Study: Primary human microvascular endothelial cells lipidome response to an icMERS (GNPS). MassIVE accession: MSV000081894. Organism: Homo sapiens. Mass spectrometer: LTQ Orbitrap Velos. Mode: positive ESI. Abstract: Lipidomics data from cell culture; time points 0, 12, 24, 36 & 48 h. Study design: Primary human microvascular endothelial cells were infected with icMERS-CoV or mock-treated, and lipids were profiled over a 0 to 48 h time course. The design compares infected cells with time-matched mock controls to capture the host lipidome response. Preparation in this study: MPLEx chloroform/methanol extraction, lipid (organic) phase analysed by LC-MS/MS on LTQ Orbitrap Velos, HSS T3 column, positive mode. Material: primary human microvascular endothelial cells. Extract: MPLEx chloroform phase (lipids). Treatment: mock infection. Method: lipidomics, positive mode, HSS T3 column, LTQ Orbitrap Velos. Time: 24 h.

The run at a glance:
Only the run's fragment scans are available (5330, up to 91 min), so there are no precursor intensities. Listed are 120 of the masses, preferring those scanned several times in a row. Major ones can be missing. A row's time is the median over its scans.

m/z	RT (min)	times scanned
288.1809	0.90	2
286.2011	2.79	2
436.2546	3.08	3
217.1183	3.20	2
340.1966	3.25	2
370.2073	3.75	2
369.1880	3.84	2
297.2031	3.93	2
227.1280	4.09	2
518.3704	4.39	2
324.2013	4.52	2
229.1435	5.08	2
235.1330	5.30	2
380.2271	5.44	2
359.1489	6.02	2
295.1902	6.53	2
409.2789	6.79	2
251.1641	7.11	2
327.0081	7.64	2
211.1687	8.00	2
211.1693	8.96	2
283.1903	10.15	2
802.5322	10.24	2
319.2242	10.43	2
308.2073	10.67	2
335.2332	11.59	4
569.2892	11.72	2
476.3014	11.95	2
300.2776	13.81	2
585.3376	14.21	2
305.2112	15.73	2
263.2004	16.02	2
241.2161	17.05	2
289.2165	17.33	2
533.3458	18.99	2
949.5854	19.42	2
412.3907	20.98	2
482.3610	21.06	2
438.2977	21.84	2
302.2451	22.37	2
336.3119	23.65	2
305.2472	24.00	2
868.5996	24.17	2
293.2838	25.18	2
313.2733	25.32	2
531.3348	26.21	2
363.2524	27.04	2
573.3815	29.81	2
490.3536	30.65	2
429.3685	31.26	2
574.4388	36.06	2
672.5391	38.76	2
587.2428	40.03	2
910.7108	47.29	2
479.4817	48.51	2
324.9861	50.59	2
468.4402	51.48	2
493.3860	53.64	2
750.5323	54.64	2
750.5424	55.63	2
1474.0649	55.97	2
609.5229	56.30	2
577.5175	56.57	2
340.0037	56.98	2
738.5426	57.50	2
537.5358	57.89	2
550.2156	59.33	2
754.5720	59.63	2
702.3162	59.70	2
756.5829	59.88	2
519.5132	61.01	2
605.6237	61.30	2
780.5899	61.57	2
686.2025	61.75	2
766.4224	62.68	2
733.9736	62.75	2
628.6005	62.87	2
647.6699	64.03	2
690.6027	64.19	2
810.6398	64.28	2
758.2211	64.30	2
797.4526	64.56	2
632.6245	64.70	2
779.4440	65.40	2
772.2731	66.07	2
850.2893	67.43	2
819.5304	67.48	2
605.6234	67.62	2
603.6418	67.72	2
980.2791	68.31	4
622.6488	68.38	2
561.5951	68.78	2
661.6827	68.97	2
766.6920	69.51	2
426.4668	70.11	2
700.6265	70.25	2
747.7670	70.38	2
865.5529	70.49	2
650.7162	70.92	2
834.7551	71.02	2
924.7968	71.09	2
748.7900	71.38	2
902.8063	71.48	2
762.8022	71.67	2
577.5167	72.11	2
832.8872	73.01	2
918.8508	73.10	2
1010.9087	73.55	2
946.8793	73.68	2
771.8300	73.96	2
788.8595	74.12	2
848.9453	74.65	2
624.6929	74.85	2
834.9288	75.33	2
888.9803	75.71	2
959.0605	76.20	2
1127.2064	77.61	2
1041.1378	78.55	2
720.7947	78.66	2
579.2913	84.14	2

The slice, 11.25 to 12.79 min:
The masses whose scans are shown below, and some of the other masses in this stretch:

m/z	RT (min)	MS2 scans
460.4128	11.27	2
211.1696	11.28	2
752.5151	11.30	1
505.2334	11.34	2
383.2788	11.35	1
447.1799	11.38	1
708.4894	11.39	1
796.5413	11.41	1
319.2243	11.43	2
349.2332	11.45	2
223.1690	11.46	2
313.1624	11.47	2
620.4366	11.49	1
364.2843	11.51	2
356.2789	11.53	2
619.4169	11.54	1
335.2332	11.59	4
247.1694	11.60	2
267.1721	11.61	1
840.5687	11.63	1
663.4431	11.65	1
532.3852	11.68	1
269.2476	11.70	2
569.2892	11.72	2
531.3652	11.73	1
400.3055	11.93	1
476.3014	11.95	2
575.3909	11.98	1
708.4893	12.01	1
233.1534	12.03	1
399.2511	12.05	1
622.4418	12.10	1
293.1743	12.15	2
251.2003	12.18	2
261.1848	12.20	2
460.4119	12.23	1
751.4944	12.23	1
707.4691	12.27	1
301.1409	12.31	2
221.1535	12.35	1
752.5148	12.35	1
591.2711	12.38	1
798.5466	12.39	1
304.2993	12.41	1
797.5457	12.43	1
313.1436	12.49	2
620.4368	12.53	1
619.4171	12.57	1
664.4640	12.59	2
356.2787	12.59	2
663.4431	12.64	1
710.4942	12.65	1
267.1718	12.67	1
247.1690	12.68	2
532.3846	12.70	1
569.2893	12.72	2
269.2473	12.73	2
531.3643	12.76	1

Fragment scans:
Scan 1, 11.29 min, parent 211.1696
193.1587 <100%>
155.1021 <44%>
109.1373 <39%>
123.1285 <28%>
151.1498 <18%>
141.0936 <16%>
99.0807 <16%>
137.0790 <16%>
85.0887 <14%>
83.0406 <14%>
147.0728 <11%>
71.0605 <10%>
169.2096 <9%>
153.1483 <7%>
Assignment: Ion formula C13H23O2+; adduct and structure open. A better scan would help confirm this. Some main peaks are unassigned, so the spectrum may be mixed.

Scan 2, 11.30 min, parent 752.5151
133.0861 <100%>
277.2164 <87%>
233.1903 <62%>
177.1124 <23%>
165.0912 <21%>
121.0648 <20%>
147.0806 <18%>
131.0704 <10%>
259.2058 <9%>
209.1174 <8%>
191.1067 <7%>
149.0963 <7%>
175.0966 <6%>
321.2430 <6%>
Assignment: Tentatively CC(C)(C)CC(C)(C)c1ccc(OCCOCCOCCOCCOCCOCCOCCOCCOCCOCCOCCOCCO)cc1 or a related isomer (C38H70O13, [M+NH4]+).
Ranked candidates for C38H70O13 [M+NH4]+:
- CC(C)(C)CC(C)(C)c1ccc(OCCOCCOCCOCCOCCOCCOCCOCCOCCOCCOCCOCCO)cc1: 0.25
- CCCCCCCCc1ccc(OCCOCCOCCOCCOCCOCCOCCOCCOCCOCCOCCOCCO)cc1: 0.17
- something else: 0.58
Fragment ions:
- 121.0648 C8H9O+
- 131.0704 C6H11O3+
- 133.0861 C6H13O3+
- 147.0806 C10H11O+
- 149.0963 C10H13O+
- 165.0912 C10H13O2+
- 175.0966 C8H15O4+
- 177.1124 C8H17O4+
- 191.1067 C12H15O2+
- 209.1174 C12H17O3+
- 233.1903 C16H25O+
- 259.2058 C18H27O+
- 277.2164 C18H29O2+
- 321.2430 C20H33O3+

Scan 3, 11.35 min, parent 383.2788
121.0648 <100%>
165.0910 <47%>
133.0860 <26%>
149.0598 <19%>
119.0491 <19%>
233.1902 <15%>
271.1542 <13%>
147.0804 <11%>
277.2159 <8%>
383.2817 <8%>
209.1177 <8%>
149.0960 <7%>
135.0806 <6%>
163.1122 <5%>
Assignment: Ion formula C22H39O5+; adduct and structure open. Class: Benzene and substituted derivatives.
Fragment ions:
- 119.0491 C8H7O+
- 121.0648 C8H9O+
- 135.0806 C9H11O+
- 147.0804 C10H11O+
- 149.0598 C9H9O2+
- 149.0960 C10H13O+
- 163.1122 C11H15O+
- 165.0910 C10H13O2+
- 209.1177 C12H17O3+ (C10H22O2 lost)
- 233.1902 C16H25O+ (C6H14O4 lost)
- 271.1542 C14H23O5+ (C8H16 lost)
- 277.2159 C18H29O2+ (C4H10O3 lost)
- 383.2817 C22H39O5+ precursor

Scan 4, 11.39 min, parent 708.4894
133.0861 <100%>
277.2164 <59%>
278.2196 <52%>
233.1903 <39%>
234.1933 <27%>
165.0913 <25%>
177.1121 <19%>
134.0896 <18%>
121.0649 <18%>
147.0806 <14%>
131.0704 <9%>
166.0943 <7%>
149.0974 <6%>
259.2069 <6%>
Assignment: Tentatively CCCCCCCCc1ccc(OCCOCCOCCOCCOCCOCCOCCOCCOCCOCCOCCO)cc1 or a related isomer (C36H66O12, [M+NH4]+).
Ranked candidates for C36H66O12 [M+NH4]+:
- CCCCCCCCc1ccc(OCCOCCOCCOCCOCCOCCOCCOCCOCCOCCOCCO)cc1: 0.21
- Octoxynol-11, CC(C)(C)CC(C)(C)c1ccc(OCCOCCOCCOCCOCCOCCOCCOCCOCCOCCOCCO)cc1: 0.19
- something else: 0.60
Fragment ions:
- 121.0649 C8H9O+
- 131.0704 C6H11O3+
- 133.0861 C6H13O3+
- 147.0806 C10H11O+
- 165.0913 C10H13O2+
- 177.1121 C8H17O4+
- 233.1903 C16H25O+
- 277.2164 C18H29O2+

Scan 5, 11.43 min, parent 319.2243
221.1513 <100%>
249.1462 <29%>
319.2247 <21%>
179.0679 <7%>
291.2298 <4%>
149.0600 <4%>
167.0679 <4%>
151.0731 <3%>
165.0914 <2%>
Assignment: Tentative composition C18H32NaO3+. A better scan would help confirm this.
Fragment ions:
- 179.0679 C8H12NaO3+ (C10H20 lost)
- 221.1513 C12H22NaO2+ (C6H10O lost)
- 249.1462 C13H22NaO3+ (C5H10 lost)
- 319.2247 C18H32NaO3+ precursor

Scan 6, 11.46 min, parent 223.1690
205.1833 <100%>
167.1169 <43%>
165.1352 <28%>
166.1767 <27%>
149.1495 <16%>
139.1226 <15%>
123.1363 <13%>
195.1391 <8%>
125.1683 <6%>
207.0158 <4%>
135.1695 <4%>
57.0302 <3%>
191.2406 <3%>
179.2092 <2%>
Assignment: Ion formula C14H23O2+; adduct and structure open. A better scan would help confirm this. Some main peaks are unassigned, so the spectrum may be mixed.

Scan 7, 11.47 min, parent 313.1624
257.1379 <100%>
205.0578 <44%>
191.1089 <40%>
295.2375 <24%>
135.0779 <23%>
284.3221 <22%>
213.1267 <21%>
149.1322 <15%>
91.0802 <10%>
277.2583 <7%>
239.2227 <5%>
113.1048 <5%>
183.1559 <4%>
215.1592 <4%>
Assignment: Tentative composition C14H26NaO6+. A better scan would help confirm this.

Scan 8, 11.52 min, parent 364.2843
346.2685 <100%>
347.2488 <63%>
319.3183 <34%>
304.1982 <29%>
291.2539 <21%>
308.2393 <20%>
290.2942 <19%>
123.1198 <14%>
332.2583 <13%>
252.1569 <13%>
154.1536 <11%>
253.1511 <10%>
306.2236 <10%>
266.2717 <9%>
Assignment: Ion formula C22H38NO3+; adduct and structure open.

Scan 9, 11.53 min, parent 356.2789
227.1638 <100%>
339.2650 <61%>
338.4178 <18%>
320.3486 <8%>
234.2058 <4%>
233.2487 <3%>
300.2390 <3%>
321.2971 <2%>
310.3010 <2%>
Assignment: Likely formula C20H34O4 ([M+NH4]+, ion C20H38NO4+). A better scan would help confirm this.
Ranked candidates for C20H34O4 [M+NH4]+:
- CC(C)(C)CC(C)(C)c1ccc(OCCOCCOCCO)cc1: 0.37
- 2-[2-(2-octoxyethoxy)ethoxy]ethoxybenzene, CCCCCCCCOCCOCCOCCOc1ccccc1: 0.04
- something else: 0.59
Fragment ions:
- 227.1638 C13H23O3+ (C7H15NO lost)
- 234.2058 C12H28NO3+ (C8H10O lost)

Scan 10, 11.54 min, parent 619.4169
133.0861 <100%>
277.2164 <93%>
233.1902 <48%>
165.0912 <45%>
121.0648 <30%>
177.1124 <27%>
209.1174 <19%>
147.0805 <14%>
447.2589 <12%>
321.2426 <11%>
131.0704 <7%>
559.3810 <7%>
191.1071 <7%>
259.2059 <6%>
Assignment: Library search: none. Tentative formulas, best first: C31H59N2O10+ 0.29; C34H60NaO8+ 0.13. Fragments with one fitting formula: 165.0912 C10H13O2+, 133.0861 C6H13O3+, 131.0704 C6H11O3+, 121.0648 C8H9O+.

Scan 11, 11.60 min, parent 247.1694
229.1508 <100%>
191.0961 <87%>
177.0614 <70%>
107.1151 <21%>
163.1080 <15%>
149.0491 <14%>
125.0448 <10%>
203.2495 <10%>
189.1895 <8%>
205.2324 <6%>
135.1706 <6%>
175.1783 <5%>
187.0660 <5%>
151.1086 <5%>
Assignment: Ion formula C16H23O2+; adduct and structure open. A better scan would help confirm this. Some main peaks are unassigned, so the spectrum may be mixed.

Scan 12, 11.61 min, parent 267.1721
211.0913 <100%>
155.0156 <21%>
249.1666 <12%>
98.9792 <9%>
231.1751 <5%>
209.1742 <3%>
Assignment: Ion formula C12H28O4P+; adduct and structure open. A better scan would help confirm this. Some main peaks are unassigned, so the spectrum may be mixed.

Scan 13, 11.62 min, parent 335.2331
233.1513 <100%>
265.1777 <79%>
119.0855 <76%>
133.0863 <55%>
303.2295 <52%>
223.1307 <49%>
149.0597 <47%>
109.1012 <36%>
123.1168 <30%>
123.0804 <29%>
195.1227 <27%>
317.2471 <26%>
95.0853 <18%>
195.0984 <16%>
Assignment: Tentative composition C19H31N2O3+. A better scan would help confirm this.
Fragment ions:
- 95.0853 C7H11+
- 109.1012 C8H13+
- 119.0855 C9H11+
- 123.0804 C8H11O+
- 123.1168 C9H15+
- 149.0597 C9H9O2+ (C10H22N2O lost)

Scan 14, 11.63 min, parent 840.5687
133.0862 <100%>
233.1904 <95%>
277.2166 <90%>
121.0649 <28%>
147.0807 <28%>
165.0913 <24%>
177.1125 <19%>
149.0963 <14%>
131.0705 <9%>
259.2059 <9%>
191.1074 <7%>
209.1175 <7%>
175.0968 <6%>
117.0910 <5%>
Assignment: Likely formula C42H78O15 ([M+NH4]+, ion C42H82NO15+).
Ranked candidates for C42H78O15 [M+NH4]+:
- Triton X-100.14, CC(C)(C)CC(C)(C)c1ccc(OCCOCCOCCOCCOCCOCCOCCOCCOCCOCCOCCOCCOCCOCCO)cc1: 0.45
- CCCCCCCCc1ccc(OCCOCCOCCOCCOCCOCCOCCOCCOCCOCCOCCOCCOCCOCCO)cc1: 0.15
- something else: 0.40
Fragment ions:
- 117.0910 C6H13O2+
- 121.0649 C8H9O+
- 131.0705 C6H11O3+
- 133.0862 C6H13O3+
- 147.0807 C10H11O+
- 149.0963 C10H13O+
- 165.0913 C10H13O2+
- 175.0968 C8H15O4+
- 177.1125 C8H17O4+
- 191.1074 C12H15O2+
- 209.1175 C12H17O3+
- 233.1904 C16H25O+
- 259.2059 C18H27O+
- 277.2166 C18H29O2+

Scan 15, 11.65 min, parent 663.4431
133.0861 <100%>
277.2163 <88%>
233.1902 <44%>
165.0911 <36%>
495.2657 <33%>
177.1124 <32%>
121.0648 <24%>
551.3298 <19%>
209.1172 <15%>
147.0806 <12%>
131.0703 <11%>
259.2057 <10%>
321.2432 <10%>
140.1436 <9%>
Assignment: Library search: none. No confident formula. Fragments with one fitting formula: 140.1436 C9H18N+, 133.0861 C6H13O3+, 131.0703 C6H11O3+, 121.0648 C8H9O+.

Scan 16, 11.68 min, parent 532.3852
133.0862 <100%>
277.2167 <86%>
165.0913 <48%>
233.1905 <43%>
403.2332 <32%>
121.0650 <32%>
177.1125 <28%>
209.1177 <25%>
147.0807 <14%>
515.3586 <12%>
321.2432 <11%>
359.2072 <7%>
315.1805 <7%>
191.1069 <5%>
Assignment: Likely CC(C)(C)CC(C)(C)c1ccc(OCCOCCOCCOCCOCCOCCOCCO)cc1 (C28H50O8, [M+NH4]+). Class: Benzene and substituted derivatives.
Ranked candidates for C28H50O8 [M+NH4]+:
- CC(C)(C)CC(C)(C)c1ccc(OCCOCCOCCOCCOCCOCCOCCO)cc1: 0.74
- something else: 0.26
Fragment ions:
- 121.0650 C8H9O+
- 147.0807 C10H11O+
- 165.0913 C10H13O2+
- 191.1069 C12H15O2+
- 209.1177 C12H17O3+
- 233.1905 C16H25O+
- 277.2167 C18H29O2+
- 315.1805 C16H27O6+
- 359.2072 C18H31O7+ (C10H23NO lost)
- 403.2332 C20H35O8+ (C8H19N lost)
- 515.3586 C28H51O8+ (NH3 lost)

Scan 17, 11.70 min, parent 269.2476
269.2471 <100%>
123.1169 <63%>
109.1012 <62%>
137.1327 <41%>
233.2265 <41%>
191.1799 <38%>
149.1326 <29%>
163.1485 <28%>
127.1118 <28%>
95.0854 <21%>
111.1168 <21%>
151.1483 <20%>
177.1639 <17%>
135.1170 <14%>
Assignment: Ion formula C17H33O2+; adduct and structure open.
Fragment ions:
- 95.0854 C7H11+ (C10H22O2 lost)
- 109.1012 C8H13+ (C9H20O2 lost)
- 111.1168 C8H15+ (C9H18O2 lost)
- 123.1169 C9H15+ (C8H18O2 lost)
- 127.1118 C8H15O+ (C9H18O lost)
- 135.1170 C10H15+
- 137.1327 C10H17+ (C7H16O2 lost)
- 151.1483 C11H19+ (C6H14O2 lost)
- 191.1799 C14H23+
- 233.2265 C17H29+ (2 H2O lost)
- 269.2471 C17H33O2+ precursor

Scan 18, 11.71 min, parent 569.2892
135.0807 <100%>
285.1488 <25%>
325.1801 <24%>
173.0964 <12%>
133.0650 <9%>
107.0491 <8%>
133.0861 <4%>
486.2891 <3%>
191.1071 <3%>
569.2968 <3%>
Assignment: Tentatively CC(C)(c1ccc(O)cc1)c1ccc(OCC(O)COc2ccc(C(C)(C)c3ccc(OCC4CO4)cc3)cc2)cc1 or a related isomer (C36H40O6, [M+H]+). Class: Benzene and substituted derivatives.
Fragment ions:
- 107.0491 C7H7O+
- 133.0650 C9H9O+
- 135.0807 C9H11O+
- 173.0964 C12H13O+
- 285.1488 C18H21O3+
- 325.1801 C21H25O3+
- 569.2968 C36H41O6+ precursor

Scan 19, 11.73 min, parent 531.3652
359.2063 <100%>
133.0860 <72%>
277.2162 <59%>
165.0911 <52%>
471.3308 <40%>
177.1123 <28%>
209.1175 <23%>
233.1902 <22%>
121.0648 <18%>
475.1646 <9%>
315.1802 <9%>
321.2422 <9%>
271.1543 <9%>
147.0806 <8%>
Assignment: Tentative composition C27H51N2O8+.
Ranked candidates for C27H47NO8 [M+NH4]+:
- CC(C)(C)CC(C)(C)c1ccc(OCCOCCOCCOCCOCCOCCOC(N)=O)cc1 (in silico): 0.20
- something else: 0.80
Fragment ions:
- 121.0648 C8H9O+
- 147.0806 C10H11O+
- 165.0911 C10H13O2+
- 209.1175 C12H17O3+
- 233.1902 C16H25O+
- 271.1543 C14H23O5+
- 277.2162 C18H29O2+
- 315.1802 C16H27O6+
- 321.2422 C20H33O3+
- 359.2063 C18H31O7+ (C9H20N2O lost)
- 471.3308 C26H47O7+ (CH4N2O lost)

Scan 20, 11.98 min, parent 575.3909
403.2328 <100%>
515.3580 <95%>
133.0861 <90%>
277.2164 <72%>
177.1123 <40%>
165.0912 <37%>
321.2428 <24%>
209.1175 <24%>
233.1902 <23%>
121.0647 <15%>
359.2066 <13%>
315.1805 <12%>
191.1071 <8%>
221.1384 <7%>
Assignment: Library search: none. Tentative formulas, best first: C29H55N2O9+ 0.17. Fragments with one fitting formula: 165.0912 C10H13O2+, 133.0861 C6H13O3+, 121.0647 C8H9O+.

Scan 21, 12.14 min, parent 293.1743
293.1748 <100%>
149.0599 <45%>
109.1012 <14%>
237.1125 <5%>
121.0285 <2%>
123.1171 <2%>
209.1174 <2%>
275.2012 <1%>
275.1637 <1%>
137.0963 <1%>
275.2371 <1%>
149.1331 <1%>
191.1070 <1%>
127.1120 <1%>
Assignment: Ion formula C17H25O4+; adduct and structure open.
Fragment ions:
- 109.1012 C8H13+ (C9H12O4 lost)
- 121.0285 C7H5O2+ (C10H20O2 lost)
- 149.0599 C9H9O2+ (C8H16O2 lost)
- 237.1125 C13H17O4+ (C4H8 lost)
- 293.1748 C17H25O4+ precursor

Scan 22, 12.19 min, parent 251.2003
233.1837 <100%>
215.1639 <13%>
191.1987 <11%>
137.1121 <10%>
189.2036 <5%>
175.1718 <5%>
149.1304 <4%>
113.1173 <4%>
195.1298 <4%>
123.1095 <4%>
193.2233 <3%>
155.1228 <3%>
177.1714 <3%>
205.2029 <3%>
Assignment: Ion formula C16H27O2+; adduct and structure open. A better scan would help confirm this. Some main peaks are unassigned, so the spectrum may be mixed.

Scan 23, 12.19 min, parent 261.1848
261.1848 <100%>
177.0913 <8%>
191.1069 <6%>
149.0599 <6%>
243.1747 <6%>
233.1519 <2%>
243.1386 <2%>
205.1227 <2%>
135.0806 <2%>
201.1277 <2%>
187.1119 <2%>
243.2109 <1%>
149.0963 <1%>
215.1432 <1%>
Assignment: Likely formula C17H24O2 ([M+H]+, ion C17H25O2+).
Fragment ions:
- 135.0806 C9H11O+ (C8H14O lost)
- 149.0599 C9H9O2+ (C8H16 lost)
- 149.0963 C10H13O+ (C7H12O lost)
- 177.0913 C11H13O2+ (C6H12 lost)
- 187.1119 C13H15O+ (C4H10O lost)
- 191.1069 C12H15O2+ (C5H10 lost)
- 201.1277 C14H17O+ (C3H8O lost)
- 205.1227 C13H17O2+ (C4H8 lost)
- 215.1432 C15H19O+ (C2H6O lost)
- 243.1747 C17H23O+ (H2O lost)
- 261.1848 C17H25O2+ precursor

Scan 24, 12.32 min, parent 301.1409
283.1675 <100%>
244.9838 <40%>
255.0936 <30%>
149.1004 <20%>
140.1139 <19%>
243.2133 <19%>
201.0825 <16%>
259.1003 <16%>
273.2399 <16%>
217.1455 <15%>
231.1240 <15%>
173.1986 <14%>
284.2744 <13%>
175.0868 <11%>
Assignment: Ion formula C16H22NaO4+; adduct and structure open. Another ion of the same compound would help confirm this. Some main peaks are unassigned, so the spectrum may be mixed.

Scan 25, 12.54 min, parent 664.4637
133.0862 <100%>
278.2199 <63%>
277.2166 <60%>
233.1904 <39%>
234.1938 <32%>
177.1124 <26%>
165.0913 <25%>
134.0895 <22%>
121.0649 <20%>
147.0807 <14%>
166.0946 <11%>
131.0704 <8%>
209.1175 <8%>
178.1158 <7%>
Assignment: Tentatively Oxtoxynol-10, CC(C)(C)CC(C)(C)c1ccc(OCCOCCOCCOCCOCCOCCOCCOCCOCCOCCO)cc1 or a related isomer (C34H62O11, [M+NH4]+). Class: Benzene and substituted derivatives.
Ranked candidates for C34H62O11 [M+NH4]+:
- Oxtoxynol-10, CC(C)(C)CC(C)(C)c1ccc(OCCOCCOCCOCCOCCOCCOCCOCCOCCOCCO)cc1: 0.36
- CCCCCCCCc1ccc(OCCOCCOCCOCCOCCOCCOCCOCCOCCOCCO)cc1: 0.08
- CCCCCC(C)(C)c1ccc(OCCOCCOCCOCCOCCOCCOCCOCCOCCOCCO)cc1: 0.05
- something else: 0.51
Fragment ions:
- 121.0649 C8H9O+
- 131.0704 C6H11O3+
- 133.0862 C6H13O3+
- 147.0807 C10H11O+
- 165.0913 C10H13O2+
- 177.1124 C8H17O4+
- 209.1175 C12H17O3+
- 233.1904 C16H25O+
- 277.2166 C18H29O2+

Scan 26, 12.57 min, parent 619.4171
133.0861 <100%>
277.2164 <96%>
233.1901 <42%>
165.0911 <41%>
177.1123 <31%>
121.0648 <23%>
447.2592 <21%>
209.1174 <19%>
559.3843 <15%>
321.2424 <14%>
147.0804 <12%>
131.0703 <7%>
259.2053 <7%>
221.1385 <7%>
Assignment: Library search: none. Tentative formulas, best first: C31H59N2O10+ 0.15. Fragments with one fitting formula: 165.0911 C10H13O2+, 133.0861 C6H13O3+, 131.0703 C6H11O3+, 121.0648 C8H9O+.

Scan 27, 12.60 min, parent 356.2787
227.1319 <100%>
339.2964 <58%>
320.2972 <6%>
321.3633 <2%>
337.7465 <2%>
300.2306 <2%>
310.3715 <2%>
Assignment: Tentative composition C20H38NO4+. A better scan would help confirm this. Some main peaks are unassigned, so the spectrum may be mixed.

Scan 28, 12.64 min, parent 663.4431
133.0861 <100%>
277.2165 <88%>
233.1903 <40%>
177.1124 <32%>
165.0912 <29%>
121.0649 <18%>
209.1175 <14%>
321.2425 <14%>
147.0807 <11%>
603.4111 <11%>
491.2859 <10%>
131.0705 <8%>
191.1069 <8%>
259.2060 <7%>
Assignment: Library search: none. No confident formula. Fragments with one fitting formula: 165.0912 C10H13O2+, 133.0861 C6H13O3+, 131.0705 C6H11O3+, 121.0649 C8H9O+.

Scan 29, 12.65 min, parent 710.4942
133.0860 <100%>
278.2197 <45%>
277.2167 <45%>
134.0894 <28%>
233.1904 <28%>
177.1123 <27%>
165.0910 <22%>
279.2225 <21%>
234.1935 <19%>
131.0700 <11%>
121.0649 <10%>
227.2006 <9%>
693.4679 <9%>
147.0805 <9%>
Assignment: Tentative composition C36H70NO12+. The selected precursor is its M+2 isotope peak.

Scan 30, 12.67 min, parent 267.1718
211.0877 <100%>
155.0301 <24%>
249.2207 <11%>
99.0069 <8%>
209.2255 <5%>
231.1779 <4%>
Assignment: Ion formula C12H28O4P+; adduct and structure open. A better scan would help confirm this. Some main peaks are unassigned, so the spectrum may be mixed.

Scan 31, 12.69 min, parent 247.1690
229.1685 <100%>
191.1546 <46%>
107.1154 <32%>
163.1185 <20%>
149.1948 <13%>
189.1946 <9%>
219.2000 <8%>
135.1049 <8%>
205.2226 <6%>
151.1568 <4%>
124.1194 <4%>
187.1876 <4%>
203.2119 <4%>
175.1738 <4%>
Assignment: Ion formula C16H23O2+; adduct and structure open. A better scan would help confirm this. Some main peaks are unassigned, so the spectrum may be mixed.

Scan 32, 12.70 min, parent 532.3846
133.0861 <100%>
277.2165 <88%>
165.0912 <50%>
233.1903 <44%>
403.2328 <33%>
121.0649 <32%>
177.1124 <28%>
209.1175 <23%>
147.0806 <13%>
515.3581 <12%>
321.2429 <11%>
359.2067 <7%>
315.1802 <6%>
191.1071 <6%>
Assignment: Likely CC(C)(C)CC(C)(C)c1ccc(OCCOCCOCCOCCOCCOCCOCCO)cc1 (C28H50O8, [M+NH4]+). Class: Benzene and substituted derivatives.
Ranked candidates for C28H50O8 [M+NH4]+:
- CC(C)(C)CC(C)(C)c1ccc(OCCOCCOCCOCCOCCOCCOCCO)cc1: 0.74
- something else: 0.26
Fragment ions:
- 121.0649 C8H9O+
- 147.0806 C10H11O+
- 165.0912 C10H13O2+
- 191.1071 C12H15O2+
- 209.1175 C12H17O3+
- 233.1903 C16H25O+
- 277.2165 C18H29O2+
- 315.1802 C16H27O6+
- 359.2067 C18H31O7+ (C10H23NO lost)
- 403.2328 C20H35O8+ (C8H19N lost)
- 515.3581 C28H51O8+ (NH3 lost)

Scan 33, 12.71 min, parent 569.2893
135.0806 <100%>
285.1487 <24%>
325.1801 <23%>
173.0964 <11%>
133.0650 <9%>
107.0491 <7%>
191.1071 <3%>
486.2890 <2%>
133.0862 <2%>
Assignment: Tentatively CC(C)(c1ccc(O)cc1)c1ccc(OCC(O)COc2ccc(C(C)(C)c3ccc(OCC4CO4)cc3)cc2)cc1 or a related isomer (C36H40O6, [M+H]+). Class: Benzene and substituted derivatives.
Fragment ions:
- 107.0491 C7H7O+
- 133.0650 C9H9O+
- 135.0806 C9H11O+
- 173.0964 C12H13O+
- 285.1487 C18H21O3+
- 325.1801 C21H25O3+

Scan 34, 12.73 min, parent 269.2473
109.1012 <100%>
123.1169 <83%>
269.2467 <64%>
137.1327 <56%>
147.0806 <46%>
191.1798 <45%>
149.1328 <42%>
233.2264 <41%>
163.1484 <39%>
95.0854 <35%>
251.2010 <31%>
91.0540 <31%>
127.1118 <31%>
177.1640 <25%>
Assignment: Ion formula C17H33O2+; adduct and structure open.
Fragment ions:
- 91.0540 C7H7+
- 95.0854 C7H11+ (C10H22O2 lost)
- 109.1012 C8H13+ (C9H20O2 lost)
- 123.1169 C9H15+ (C8H18O2 lost)
- 127.1118 C8H15O+ (C9H18O lost)
- 137.1327 C10H17+ (C7H16O2 lost)
- 191.1798 C14H23+
- 233.2264 C17H29+ (2 H2O lost)
- 269.2467 C17H33O2+ precursor

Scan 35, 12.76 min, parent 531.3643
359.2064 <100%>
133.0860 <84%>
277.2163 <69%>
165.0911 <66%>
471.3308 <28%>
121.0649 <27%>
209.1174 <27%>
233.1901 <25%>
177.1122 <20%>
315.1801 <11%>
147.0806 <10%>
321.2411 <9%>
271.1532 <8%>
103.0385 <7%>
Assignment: Tentative composition C27H51N2O8+.
Ranked candidates for C27H47NO8 [M+NH4]+:
- CC(C)(C)CC(C)(C)c1ccc(OCCOCCOCCOCCOCCOCCOC(N)=O)cc1 (in silico): 0.20
- something else: 0.80
Fragment ions:
- 103.0385 C4H7O3+
- 121.0649 C8H9O+
- 147.0806 C10H11O+
- 165.0911 C10H13O2+
- 209.1174 C12H17O3+
- 233.1901 C16H25O+
- 271.1532 C14H23O5+
- 277.2163 C18H29O2+
- 315.1801 C16H27O6+
- 359.2064 C18H31O7+ (C9H20N2O lost)
- 471.3308 C26H47O7+ (CH4N2O lost)

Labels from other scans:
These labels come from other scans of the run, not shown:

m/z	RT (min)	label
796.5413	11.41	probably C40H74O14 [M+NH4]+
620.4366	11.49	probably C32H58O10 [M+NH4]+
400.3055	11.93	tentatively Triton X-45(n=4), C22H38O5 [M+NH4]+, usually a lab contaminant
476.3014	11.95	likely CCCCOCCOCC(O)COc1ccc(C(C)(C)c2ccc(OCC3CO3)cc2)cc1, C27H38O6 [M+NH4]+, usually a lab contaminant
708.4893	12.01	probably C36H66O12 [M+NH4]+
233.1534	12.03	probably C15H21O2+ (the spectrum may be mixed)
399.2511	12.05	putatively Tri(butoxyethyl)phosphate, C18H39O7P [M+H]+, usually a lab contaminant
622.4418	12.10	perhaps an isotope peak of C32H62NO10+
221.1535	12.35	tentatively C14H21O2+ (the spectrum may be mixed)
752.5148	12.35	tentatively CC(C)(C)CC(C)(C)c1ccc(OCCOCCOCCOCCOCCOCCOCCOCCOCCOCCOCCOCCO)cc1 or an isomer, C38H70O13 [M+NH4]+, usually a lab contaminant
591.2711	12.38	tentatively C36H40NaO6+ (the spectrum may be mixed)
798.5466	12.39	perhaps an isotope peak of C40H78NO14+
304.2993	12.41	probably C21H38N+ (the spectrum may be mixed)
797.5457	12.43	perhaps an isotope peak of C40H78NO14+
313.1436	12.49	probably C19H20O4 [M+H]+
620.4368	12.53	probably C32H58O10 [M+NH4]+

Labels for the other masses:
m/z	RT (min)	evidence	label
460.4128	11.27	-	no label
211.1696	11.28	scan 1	probably C13H23O2+ (the spectrum may be mixed)
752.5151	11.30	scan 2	tentatively CC(C)(C)CC(C)(C)c1ccc(OCCOCCOCCOCCOCCOCCOCCOCCOCCOCCOCCOCCO)cc1 or an isomer, C38H70O13 [M+NH4]+, usually a lab contaminant
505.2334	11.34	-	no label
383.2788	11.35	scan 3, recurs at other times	C22H39O5+ (perhaps background, or a peak's tail)
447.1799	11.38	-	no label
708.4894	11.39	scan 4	tentatively CCCCCCCCc1ccc(OCCOCCOCCOCCOCCOCCOCCOCCOCCOCCOCCO)cc1 or an isomer, C36H66O12 [M+NH4]+, usually a lab contaminant
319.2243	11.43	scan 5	tentatively C18H32NaO3+
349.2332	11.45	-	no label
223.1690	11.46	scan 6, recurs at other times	probably C14H23O2+ (the spectrum may be mixed) (perhaps background, or a peak's tail)
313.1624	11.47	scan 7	tentatively C14H26NaO6+
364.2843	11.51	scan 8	probably C22H38NO3+
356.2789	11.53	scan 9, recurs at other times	probably C20H34O4 [M+NH4]+ (perhaps background, or a peak's tail)
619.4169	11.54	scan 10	no label
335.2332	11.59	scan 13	tentatively C19H31N2O3+
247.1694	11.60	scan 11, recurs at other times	probably C16H23O2+ (the spectrum may be mixed) (perhaps background, or a peak's tail)
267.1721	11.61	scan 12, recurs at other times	probably C12H28O4P+ (the spectrum may be mixed) (perhaps background, or a peak's tail)
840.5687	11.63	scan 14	probably C42H78O15 [M+NH4]+
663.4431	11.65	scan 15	no label
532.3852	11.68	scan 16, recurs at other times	likely CC(C)(C)CC(C)(C)c1ccc(OCCOCCOCCOCCOCCOCCOCCO)cc1, C28H50O8 [M+NH4]+, usually a lab contaminant (perhaps background, or a peak's tail)
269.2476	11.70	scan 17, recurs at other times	C17H33O2+ (perhaps background, or a peak's tail)
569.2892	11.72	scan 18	tentatively CC(C)(c1ccc(O)cc1)c1ccc(OCC(O)COc2ccc(C(C)(C)c3ccc(OCC4CO4)cc3)cc2)cc1 or an isomer, C36H40O6 [M+H]+, usually a lab contaminant
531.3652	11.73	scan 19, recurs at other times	tentatively C27H51N2O8+ (perhaps background, or a peak's tail)
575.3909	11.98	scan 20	no label
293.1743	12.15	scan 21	C17H25O4+
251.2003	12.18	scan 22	probably C16H27O2+ (the spectrum may be mixed)
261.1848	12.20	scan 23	probably C17H24O2 [M+H]+
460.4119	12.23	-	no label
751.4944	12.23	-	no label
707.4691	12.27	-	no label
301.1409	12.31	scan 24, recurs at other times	probably C16H22NaO4+ (the spectrum may be mixed) (perhaps background, or a peak's tail)
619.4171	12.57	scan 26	no label
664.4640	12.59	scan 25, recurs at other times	tentatively Oxtoxynol-10 or an isomer, C34H62O11 [M+NH4]+, usually a lab contaminant (perhaps background, or a peak's tail)
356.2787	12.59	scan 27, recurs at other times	tentatively C20H38NO4+ (the spectrum may be mixed) (perhaps background, or a peak's tail)
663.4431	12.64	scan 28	no label
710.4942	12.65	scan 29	perhaps an isotope peak of C36H70NO12+
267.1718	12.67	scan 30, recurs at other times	probably C12H28O4P+ (the spectrum may be mixed) (perhaps background, or a peak's tail)
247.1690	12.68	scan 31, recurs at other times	probably C16H23O2+ (the spectrum may be mixed) (perhaps background, or a peak's tail)
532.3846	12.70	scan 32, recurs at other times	likely CC(C)(C)CC(C)(C)c1ccc(OCCOCCOCCOCCOCCOCCOCCO)cc1, C28H50O8 [M+NH4]+, usually a lab contaminant (perhaps background, or a peak's tail)
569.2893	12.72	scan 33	tentatively CC(C)(c1ccc(O)cc1)c1ccc(OCC(O)COc2ccc(C(C)(C)c3ccc(OCC4CO4)cc3)cc2)cc1 or an isomer, C36H40O6 [M+H]+, usually a lab contaminant
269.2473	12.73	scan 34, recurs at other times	C17H33O2+ (perhaps background, or a peak's tail)
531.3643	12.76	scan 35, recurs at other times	tentatively C27H51N2O8+ (perhaps background, or a peak's tail)